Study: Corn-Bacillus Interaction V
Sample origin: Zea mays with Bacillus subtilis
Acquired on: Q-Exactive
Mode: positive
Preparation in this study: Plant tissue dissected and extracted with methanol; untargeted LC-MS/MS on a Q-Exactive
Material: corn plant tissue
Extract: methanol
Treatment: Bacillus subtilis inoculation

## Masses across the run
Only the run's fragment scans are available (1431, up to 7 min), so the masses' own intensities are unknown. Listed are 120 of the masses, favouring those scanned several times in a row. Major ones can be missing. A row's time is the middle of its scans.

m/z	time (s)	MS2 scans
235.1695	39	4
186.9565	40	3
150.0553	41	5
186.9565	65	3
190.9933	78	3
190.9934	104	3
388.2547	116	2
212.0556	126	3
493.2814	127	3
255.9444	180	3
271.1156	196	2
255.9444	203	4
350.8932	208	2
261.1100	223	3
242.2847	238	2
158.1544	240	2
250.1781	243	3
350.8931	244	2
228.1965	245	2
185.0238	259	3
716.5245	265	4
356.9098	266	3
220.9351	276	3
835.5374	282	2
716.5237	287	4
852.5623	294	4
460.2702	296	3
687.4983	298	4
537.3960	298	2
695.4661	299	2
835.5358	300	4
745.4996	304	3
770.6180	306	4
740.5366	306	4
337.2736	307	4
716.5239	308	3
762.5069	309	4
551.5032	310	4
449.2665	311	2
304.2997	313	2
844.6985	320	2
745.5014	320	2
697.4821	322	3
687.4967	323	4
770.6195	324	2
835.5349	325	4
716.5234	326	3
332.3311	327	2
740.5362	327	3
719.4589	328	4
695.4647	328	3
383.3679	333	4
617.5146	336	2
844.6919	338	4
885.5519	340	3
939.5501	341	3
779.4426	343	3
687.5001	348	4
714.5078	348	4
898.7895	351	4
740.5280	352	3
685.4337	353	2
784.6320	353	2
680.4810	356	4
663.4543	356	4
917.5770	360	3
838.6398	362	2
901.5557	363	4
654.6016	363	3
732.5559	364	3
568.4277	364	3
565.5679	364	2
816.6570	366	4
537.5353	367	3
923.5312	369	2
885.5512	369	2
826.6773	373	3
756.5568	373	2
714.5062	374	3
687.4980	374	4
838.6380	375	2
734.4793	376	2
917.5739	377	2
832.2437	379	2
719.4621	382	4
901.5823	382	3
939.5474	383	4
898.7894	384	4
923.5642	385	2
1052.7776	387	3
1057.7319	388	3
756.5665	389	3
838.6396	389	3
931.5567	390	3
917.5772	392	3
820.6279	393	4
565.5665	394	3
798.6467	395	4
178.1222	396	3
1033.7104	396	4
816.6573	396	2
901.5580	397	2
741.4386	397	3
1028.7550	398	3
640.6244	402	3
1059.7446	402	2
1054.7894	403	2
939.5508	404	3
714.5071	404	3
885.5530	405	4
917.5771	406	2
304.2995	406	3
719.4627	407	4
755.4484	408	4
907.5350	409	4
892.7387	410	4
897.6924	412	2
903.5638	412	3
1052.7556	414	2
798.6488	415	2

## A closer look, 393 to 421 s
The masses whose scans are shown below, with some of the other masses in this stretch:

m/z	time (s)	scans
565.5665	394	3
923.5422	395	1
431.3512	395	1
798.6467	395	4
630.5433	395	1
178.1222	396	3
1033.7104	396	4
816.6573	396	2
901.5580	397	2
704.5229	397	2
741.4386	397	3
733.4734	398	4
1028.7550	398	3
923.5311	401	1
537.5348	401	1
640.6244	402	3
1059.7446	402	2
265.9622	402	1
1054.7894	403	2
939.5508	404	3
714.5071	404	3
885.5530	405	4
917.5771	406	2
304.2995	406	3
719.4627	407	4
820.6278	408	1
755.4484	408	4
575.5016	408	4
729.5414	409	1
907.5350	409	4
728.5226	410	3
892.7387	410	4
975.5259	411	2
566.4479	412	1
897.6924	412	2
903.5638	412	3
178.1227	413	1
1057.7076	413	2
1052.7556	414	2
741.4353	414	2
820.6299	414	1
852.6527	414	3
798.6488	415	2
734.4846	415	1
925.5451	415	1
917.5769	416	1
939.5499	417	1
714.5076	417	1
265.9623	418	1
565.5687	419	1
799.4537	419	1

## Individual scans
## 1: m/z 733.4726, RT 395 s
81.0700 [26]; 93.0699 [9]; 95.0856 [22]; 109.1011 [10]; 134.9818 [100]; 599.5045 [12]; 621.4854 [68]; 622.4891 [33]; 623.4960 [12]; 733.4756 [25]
Fragments with one fitting formula: 109.1011 C8H13+, 95.0856 C7H11+, 93.0699 C7H9+, 81.0700 C6H9+.

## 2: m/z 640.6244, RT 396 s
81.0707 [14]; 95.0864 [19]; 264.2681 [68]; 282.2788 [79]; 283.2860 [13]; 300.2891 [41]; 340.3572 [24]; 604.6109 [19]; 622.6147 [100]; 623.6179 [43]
Likely the lipid Cer 40:0;O3 (C40H81NO4, [M+H]+). Estimated probability 0.75.
Assigned peaks: 622.6147 = C40H80NO3+ loss of H2O | 340.3572 = C22H46NO+ | 300.2891 = C18H38NO2+ | 282.2788 = C18H36NO+ | 264.2681 = C18H34N+ | 95.0864 = C7H11+ | 81.0707 = C6H9+

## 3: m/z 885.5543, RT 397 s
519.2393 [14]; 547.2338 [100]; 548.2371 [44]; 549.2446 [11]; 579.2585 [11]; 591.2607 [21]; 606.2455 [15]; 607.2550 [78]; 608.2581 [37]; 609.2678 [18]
Ion C55H73N4O6+, likely [M+H]+ of C55H72N4O6; structure open. Estimated probability 0.83. Likely class: Tetrapyrroles and derivatives. This scan alone may not settle the call.
Assigned peaks: 609.2678 = C35H37N4O6+ | 607.2550 = C35H35N4O6+ | 606.2455 = C35H34N4O6+• | 591.2607 = C35H35N4O5+ | 579.2585 = C34H35N4O5+ | 547.2338 = C33H31N4O4+ | 519.2393 = C32H31N4O3+

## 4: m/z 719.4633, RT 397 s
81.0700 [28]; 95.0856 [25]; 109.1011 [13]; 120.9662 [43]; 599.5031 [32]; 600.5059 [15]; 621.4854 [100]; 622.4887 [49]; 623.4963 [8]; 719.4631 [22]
Ion formula probably C39H69NaO8P+. Estimated probability 0.55.
Assigned peaks: 719.4631 = C39H69NaO8P+ (precursor) | 621.4854 = C39H66NaO4+ loss of H3PO4 | 599.5031 = C37H68NaO4+ loss of C2HO4P | 109.1011 = C8H13+ | 95.0856 = C7H11+ | 81.0700 = C6H9+

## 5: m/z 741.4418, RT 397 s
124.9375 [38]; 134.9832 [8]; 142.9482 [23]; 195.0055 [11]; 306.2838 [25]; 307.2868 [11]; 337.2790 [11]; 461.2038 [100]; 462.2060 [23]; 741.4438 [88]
No confident match or formula.

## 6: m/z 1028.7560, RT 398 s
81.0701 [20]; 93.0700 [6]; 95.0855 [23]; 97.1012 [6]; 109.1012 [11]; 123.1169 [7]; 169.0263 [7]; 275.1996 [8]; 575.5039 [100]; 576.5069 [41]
Fragments with one fitting formula: 123.1169 C9H15+, 109.1012 C8H13+, 97.1012 C7H13+, 95.0855 C7H11+, 93.0700 C7H9+, 81.0701 C6H9+.

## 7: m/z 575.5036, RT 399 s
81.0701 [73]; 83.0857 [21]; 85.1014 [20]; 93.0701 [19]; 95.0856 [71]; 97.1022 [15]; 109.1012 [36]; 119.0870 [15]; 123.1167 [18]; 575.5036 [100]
Ion formula probably C37H67O4+. The call may need more than this one scan. Estimated probability 0.69.
Assigned peaks: 575.5036 = C37H67O4+ (precursor) | 123.1167 = C9H15+ | 109.1012 = C8H13+ | 97.1022 = C7H13+ | 95.0856 = C7H11+ | 93.0701 = C7H9+ | 85.1014 = C6H13+ | 83.0857 = C6H11+ | 81.0701 = C6H9+

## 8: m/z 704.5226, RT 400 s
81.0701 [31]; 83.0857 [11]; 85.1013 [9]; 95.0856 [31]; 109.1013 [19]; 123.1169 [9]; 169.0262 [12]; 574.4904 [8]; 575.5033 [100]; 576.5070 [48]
Ion C38H75NO8P+, likely [M+NH4]+ of C38H71O8P; structure open. Estimated probability 0.97.
Assigned peaks: 575.5033 = C37H67O4+ | 169.0262 = C4H10O5P+ | 123.1169 = C9H15+ | 109.1013 = C8H13+ | 95.0856 = C7H11+ | 85.1013 = C6H13+ | 83.0857 = C6H11+ | 81.0701 = C6H9+

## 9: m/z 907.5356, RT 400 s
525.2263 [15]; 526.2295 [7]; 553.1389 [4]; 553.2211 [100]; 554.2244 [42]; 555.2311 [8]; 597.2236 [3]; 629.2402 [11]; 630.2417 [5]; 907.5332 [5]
Appears at about the same time as scan 3, and the two masses fit one molecule, C55H72N4O6, as [M+H]+ there and [M+Na]+ here. So this ion is probably C55H72N4NaO6+.
Chance of each structure for C55H72N4O6 [M+Na]+: Pheophytin-b, C=Cc1c(C)c2cc3nc(c4c5[nH]c(cc6nc(cc1[nH]2)C(C=O)=C6CC)c(C)c5C(=O)C4C(=O)OC)C(CCC(=O)OCC=C(C)CCCC(C)CCCC(C)CCCC(C)C)C3C: 0.13 | other: 0.87
Assigned peaks: 907.5332 = C55H72N4NaO6+ (precursor) | 555.2311 = C36H31N2O4+ | 553.1389 = C32H22N2NaO6+

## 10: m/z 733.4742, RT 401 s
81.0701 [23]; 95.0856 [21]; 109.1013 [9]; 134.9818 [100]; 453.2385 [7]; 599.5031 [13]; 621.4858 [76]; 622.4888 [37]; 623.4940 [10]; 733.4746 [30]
Tentatively CCCCCC=CCC=CCCCCCCCC(=O)OCC(COP(=O)(O)OC)OC(=O)CCCCCCCC=CCC=CCCCCC or a related isomer (C40H71O8P, [M+Na]+). Estimated probability 0.61.
Assigned peaks: 733.4746 = C40H71NaO8P+ (precursor) | 134.9818 = CH5NaO4P+ | 109.1013 = C8H13+ | 95.0856 = C7H11+ | 81.0701 = C6H9+

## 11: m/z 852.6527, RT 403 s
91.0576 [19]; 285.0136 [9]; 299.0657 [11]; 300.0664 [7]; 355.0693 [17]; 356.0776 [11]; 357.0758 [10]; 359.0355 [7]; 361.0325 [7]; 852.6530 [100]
Likely siloxane background ion. Estimated probability 0.95.

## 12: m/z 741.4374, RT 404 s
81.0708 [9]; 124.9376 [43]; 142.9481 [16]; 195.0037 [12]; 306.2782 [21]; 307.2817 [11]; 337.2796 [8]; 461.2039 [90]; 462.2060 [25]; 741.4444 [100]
Fragments with one fitting formula: 81.0708 C6H9+.

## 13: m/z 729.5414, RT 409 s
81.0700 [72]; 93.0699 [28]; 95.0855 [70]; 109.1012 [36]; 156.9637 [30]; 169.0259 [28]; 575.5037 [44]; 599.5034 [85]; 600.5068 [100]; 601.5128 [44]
Fragments with one fitting formula: 109.1012 C8H13+, 95.0855 C7H11+, 93.0699 C7H9+, 81.0700 C6H9+.

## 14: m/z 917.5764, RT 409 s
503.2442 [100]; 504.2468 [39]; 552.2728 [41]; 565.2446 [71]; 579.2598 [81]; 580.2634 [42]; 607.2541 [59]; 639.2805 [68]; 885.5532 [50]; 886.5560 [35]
Ion formula probably C56H77N4O7+. Estimated probability 0.54.
Chance of each structure for C56H76N4O7 [M+H]+: C=Cc1c(C)c2cc3nc(c4c5nc(cc6[nH]c(cc1[nH]2)c(C)c6CC)C(C)=C5C(=O)OC4(OC)C(=O)OC)C(CCC(=O)OCC=C(C)CCCC(C)CCCC(C)CCCC(C)C)C3C: 0.26 | C=Cc1c2[nH]c(c1C)C=C1N=C(C(=C(O)C(=O)OC)C3=NC(=CC4=NC(=C2)C(C)=C4CC)C(C)=C3C(=O)OC)C(CCC(=O)OCC=C(C)CCCC(C)CCCC(C)CCCC(C)C)C1C: 0.04 | other: 0.70
Assigned peaks: 886.5560 = C55H74N4O6+• | 885.5532 = C55H73N4O6+ loss of CH4O | 639.2805 = C36H39N4O7+ | 607.2541 = C35H35N4O6+ | 579.2598 = C34H35N4O5+ | 565.2446 = C33H33N4O5+

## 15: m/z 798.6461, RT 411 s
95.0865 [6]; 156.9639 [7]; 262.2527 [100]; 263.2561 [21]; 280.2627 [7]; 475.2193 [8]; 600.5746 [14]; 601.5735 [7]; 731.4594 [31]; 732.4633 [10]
A weak lead: HexCer 40:2;O3, C46H87NO9, [M+H]+. This scan alone may not settle the call. Estimated probability 0.51.
Assigned peaks: 600.5746 = C40H74NO2+ loss of C6H14O7 | 280.2627 = C18H34NO+ | 262.2527 = C18H32N+ | 95.0865 = C7H11+

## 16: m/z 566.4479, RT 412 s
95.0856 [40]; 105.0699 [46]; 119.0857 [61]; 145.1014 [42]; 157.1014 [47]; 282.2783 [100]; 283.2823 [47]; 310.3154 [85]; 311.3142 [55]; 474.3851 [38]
Fragments with one fitting formula: 157.1014 C12H13+, 145.1014 C11H13+, 119.0857 C9H11+, 105.0699 C8H9+, 95.0856 C7H11+.

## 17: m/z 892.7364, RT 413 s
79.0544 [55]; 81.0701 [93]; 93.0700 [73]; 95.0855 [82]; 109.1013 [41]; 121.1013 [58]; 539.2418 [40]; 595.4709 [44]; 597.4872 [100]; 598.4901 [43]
Level 3: TG 54:8 | C57H94O6 | [M+NH4]+. Sum composition; the individual chains are not resolved.
Assigned peaks: 597.4872 = C39H65O4+ | 595.4709 = C39H63O4+ | 121.1013 = C9H13+ | 109.1013 = C8H13+ | 95.0855 = C7H11+ | 93.0700 = C7H9+ | 81.0701 = C6H9+ | 79.0544 = C6H7+

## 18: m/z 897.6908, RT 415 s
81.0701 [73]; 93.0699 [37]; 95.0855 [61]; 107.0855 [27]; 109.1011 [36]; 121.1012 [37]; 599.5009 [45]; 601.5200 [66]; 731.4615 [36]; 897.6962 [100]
Appears at about the same time as scan 17, and together they fit one molecule, C57H94O6, as [M+NH4]+ there and [M+Na]+ here. That would make the ion C57H94NaO6+.
Assigned peaks: 897.6962 = C57H94NaO6+ (precursor) | 121.1012 = C9H13+ | 109.1011 = C8H13+ | 107.0855 = C8H11+ | 95.0855 = C7H11+ | 93.0699 = C7H9+ | 81.0701 = C6H9+

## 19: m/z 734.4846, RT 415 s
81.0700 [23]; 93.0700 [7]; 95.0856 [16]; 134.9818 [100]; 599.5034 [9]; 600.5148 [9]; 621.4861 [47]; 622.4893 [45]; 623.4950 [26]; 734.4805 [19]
Ion formula probably C40H71NaO8P+. What was isolated is the M+1 isotope of that ion. Estimated probability 0.51.

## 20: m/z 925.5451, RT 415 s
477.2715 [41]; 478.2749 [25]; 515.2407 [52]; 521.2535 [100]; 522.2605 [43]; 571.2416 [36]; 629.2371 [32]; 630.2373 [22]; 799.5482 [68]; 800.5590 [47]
Tentatively C=Cc1c(C)c2cc3nc(c4c5nc(cc6[nH]c(cc1[nH]2)c(C)c6CC)C(C)=C5C(=O)OC4(O)C(=O)OC)C(CCC(=O)OCC=C(C)CCCC(C)CCCC(C)CCCC(C)C)C3C or a related isomer (C55H74N4O7, [M+Na]+). Another ion of the same compound would help confirm this. Estimated probability 0.53.
Assigned peaks: 630.2373 = C36H35N2NaO7+• | 629.2371 = C35H34N4NaO6+

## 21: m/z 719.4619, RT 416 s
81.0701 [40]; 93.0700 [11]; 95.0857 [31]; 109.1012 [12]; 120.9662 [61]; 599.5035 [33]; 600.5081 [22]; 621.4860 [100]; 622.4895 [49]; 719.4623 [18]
Ion formula probably C39H69NaO8P+. Estimated probability 0.55.
Assigned peaks: 719.4623 = C39H69NaO8P+ (precursor) | 621.4860 = C39H66NaO4+ loss of H3PO4 | 599.5035 = C37H68NaO4+ loss of C2HO4P | 109.1012 = C8H13+ | 95.0857 = C7H11+ | 93.0700 = C7H9+ | 81.0701 = C6H9+

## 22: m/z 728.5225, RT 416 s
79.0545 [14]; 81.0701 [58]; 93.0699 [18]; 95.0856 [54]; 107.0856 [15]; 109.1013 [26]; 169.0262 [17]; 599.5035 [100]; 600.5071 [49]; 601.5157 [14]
[M+NH4]+ of C40H71O8P; probably CCCCCC=CCC=CCCCCCCCC(=O)OCC(COP(=O)(O)OC)OC(=O)CCCCCCCC=CCC=CCCCCC or a near isomer. Estimated probability 0.72.
Assigned peaks: 601.5157 = C39H69O4+ loss of CH6NO4P | 599.5035 = C39H67O4+ | 169.0262 = C4H10O5P+ | 109.1013 = C8H13+ | 107.0856 = C8H11+ | 95.0856 = C7H11+ | 93.0699 = C7H9+ | 81.0701 = C6H9+ | 79.0545 = C6H7+

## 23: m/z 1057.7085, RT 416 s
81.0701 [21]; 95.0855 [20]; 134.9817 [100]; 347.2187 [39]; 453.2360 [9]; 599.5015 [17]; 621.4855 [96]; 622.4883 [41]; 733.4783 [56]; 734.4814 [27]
Fragments with one fitting formula: 95.0855 C7H11+, 81.0701 C6H9+.

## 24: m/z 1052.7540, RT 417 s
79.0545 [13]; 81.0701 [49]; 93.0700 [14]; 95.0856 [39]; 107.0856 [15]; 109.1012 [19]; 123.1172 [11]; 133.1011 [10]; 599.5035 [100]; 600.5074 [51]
Fragments with one fitting formula: 133.1011 C10H13+, 123.1172 C9H15+, 109.1012 C8H13+, 107.0856 C8H11+, 95.0856 C7H11+, 93.0700 C7H9+, 81.0701 C6H9+, 79.0545 C6H7+.

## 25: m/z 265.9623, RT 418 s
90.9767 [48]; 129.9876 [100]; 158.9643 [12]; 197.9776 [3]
Likely inorganic or metal-containing ion. Estimated probability 0.80.

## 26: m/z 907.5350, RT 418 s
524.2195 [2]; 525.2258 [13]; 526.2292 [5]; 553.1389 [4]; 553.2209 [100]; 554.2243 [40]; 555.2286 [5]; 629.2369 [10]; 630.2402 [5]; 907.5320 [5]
This mass peaks at the same time as that of scan 3, and the two masses fit one molecule, C55H72N4O6, as [M+H]+ there and [M+Na]+ here. So this ion is probably C55H72N4NaO6+.
Chance of each structure for C55H72N4O6 [M+Na]+: Pheophytin-b, C=Cc1c(C)c2cc3nc(c4c5[nH]c(cc6nc(cc1[nH]2)C(C=O)=C6CC)c(C)c5C(=O)C4C(=O)OC)C(CCC(=O)OCC=C(C)CCCC(C)CCCC(C)CCCC(C)C)C3C: 0.13 | other: 0.87

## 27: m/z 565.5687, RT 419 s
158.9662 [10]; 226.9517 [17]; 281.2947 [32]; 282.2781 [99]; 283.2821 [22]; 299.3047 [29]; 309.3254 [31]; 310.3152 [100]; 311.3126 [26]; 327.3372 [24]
Composition C36H73N2O2+; not identified further. This scan alone may not settle the call. Estimated probability 0.95.
Assigned peaks: 327.3372 = C20H43N2O+ | 309.3254 = C20H41N2+ | 299.3047 = C18H39N2O+ | 282.2781 = C18H36NO+ | 281.2947 = C18H37N2+

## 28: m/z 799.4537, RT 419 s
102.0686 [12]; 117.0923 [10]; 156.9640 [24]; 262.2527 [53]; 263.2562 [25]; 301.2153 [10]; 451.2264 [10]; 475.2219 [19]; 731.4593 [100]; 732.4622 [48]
Unknown.

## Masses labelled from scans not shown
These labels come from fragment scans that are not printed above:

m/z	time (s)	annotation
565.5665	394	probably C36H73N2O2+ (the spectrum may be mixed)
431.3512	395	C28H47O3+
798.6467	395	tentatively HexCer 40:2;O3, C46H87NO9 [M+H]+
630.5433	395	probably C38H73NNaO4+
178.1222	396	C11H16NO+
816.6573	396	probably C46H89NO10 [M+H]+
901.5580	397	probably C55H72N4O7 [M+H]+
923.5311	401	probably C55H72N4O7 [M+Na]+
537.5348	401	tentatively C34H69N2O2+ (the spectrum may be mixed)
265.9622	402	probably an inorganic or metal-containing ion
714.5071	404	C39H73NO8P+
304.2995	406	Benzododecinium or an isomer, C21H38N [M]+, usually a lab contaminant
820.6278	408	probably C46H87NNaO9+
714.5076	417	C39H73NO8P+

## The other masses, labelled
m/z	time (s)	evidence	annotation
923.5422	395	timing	probably [M+Na]+ of the molecule that gives 901.5580 (C55H72N4O7)
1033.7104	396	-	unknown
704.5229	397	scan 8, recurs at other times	probably C38H71O8P [M+NH4]+ (perhaps background, or a peak's tail)
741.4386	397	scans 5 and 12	unknown
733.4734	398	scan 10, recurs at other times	tentatively CCCCCC=CCC=CCCCCCCCC(=O)OCC(COP(=O)(O)OC)OC(=O)CCCCCCCC=CCC=CCCCCC or an isomer, C40H71O8P [M+Na]+ (perhaps background, or a peak's tail)
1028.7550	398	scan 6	unknown
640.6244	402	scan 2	likely Cer 40:0;O3, C40H81NO4 [M+H]+
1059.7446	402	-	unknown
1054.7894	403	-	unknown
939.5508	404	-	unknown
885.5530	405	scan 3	probably C55H72N4O6 [M+H]+
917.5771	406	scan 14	tentatively C56H77N4O7+
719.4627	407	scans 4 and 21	tentatively C39H69NaO8P+
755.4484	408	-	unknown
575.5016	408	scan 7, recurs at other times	tentatively C37H67O4+ (perhaps background, or a peak's tail)
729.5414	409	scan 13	unknown
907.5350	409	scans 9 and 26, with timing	probably [M+Na]+ of the molecule that gives 885.5530 (C55H72N4O6)
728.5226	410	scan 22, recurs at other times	likely CCCCCC=CCC=CCCCCCCCC(=O)OCC(COP(=O)(O)OC)OC(=O)CCCCCCCC=CCC=CCCCCC or an isomer, C40H71O8P [M+NH4]+ (perhaps background, or a peak's tail)
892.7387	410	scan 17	TG 54:8, C57H94O6 [M+NH4]+
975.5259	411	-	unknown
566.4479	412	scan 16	unknown
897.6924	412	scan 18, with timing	probably [M+Na]+ of the molecule that gives 892.7387 (TG 54:8)
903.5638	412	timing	probably [M+H]+ of the molecule that gives 925.5451 (C55H74N4O7)
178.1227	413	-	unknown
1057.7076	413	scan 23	unknown
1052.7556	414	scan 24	unknown
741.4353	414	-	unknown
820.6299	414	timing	probably [M+Na]+ of the molecule that gives 798.6488 (tentatively HexCer 40:2;O3)
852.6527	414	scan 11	probably a siloxane background ion
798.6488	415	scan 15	tentatively HexCer 40:2;O3, C46H87NO9 [M+H]+
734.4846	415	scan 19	perhaps an isotope peak of C40H71NaO8P+
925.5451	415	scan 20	tentatively C=Cc1c(C)c2cc3nc(c4c5nc(cc6[nH]c(cc1[nH]2)c(C)c6CC)C(C)=C5C(=O)OC4(O)C(=O)OC)C(CCC(=O)OCC=C(C)CCCC(C)CCCC(C)CCCC(C)C)C3C or an isomer, C55H74N4O7 [M+Na]+
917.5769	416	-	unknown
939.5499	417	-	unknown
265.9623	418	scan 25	probably an inorganic or metal-containing ion
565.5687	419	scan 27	probably C36H73N2O2+
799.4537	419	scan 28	unknown

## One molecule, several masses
- At 397 s, 2 masses probably come from one molecule, C55H72N4O7: 901.5580 [M+H]+ and 923.5422 [M+Na]+.
- At 405 s, 2 masses probably come from one molecule, C55H72N4O6: 885.5530 [M+H]+ and 907.5350 [M+Na]+.
- At 410 s, 2 masses probably come from one molecule, TG 54:8 (C57H94O6): 892.7387 [M+NH4]+ and 897.6924 [M+Na]+.
- At 415 s, 2 masses probably come from one molecule, tentatively HexCer 40:2;O3 (C46H87NO9): 798.6488 [M+H]+ and 820.6299 [M+Na]+.
- At 415 s, 2 masses probably come from one molecule, tentatively C=Cc1c(C)c2cc3nc(c4c5nc(cc6[nH]c(cc1[nH]2)c(C)c6CC)C(C)=C5C(=O)OC4(O)C(=O)OC)C(CCC(=O)OCC=C(C)CCCC(C)CCCC(C)CCCC(C)C)C3C or an isomer (C55H74N4O7): 925.5451 [M+Na]+ and 903.5638 [M+H]+.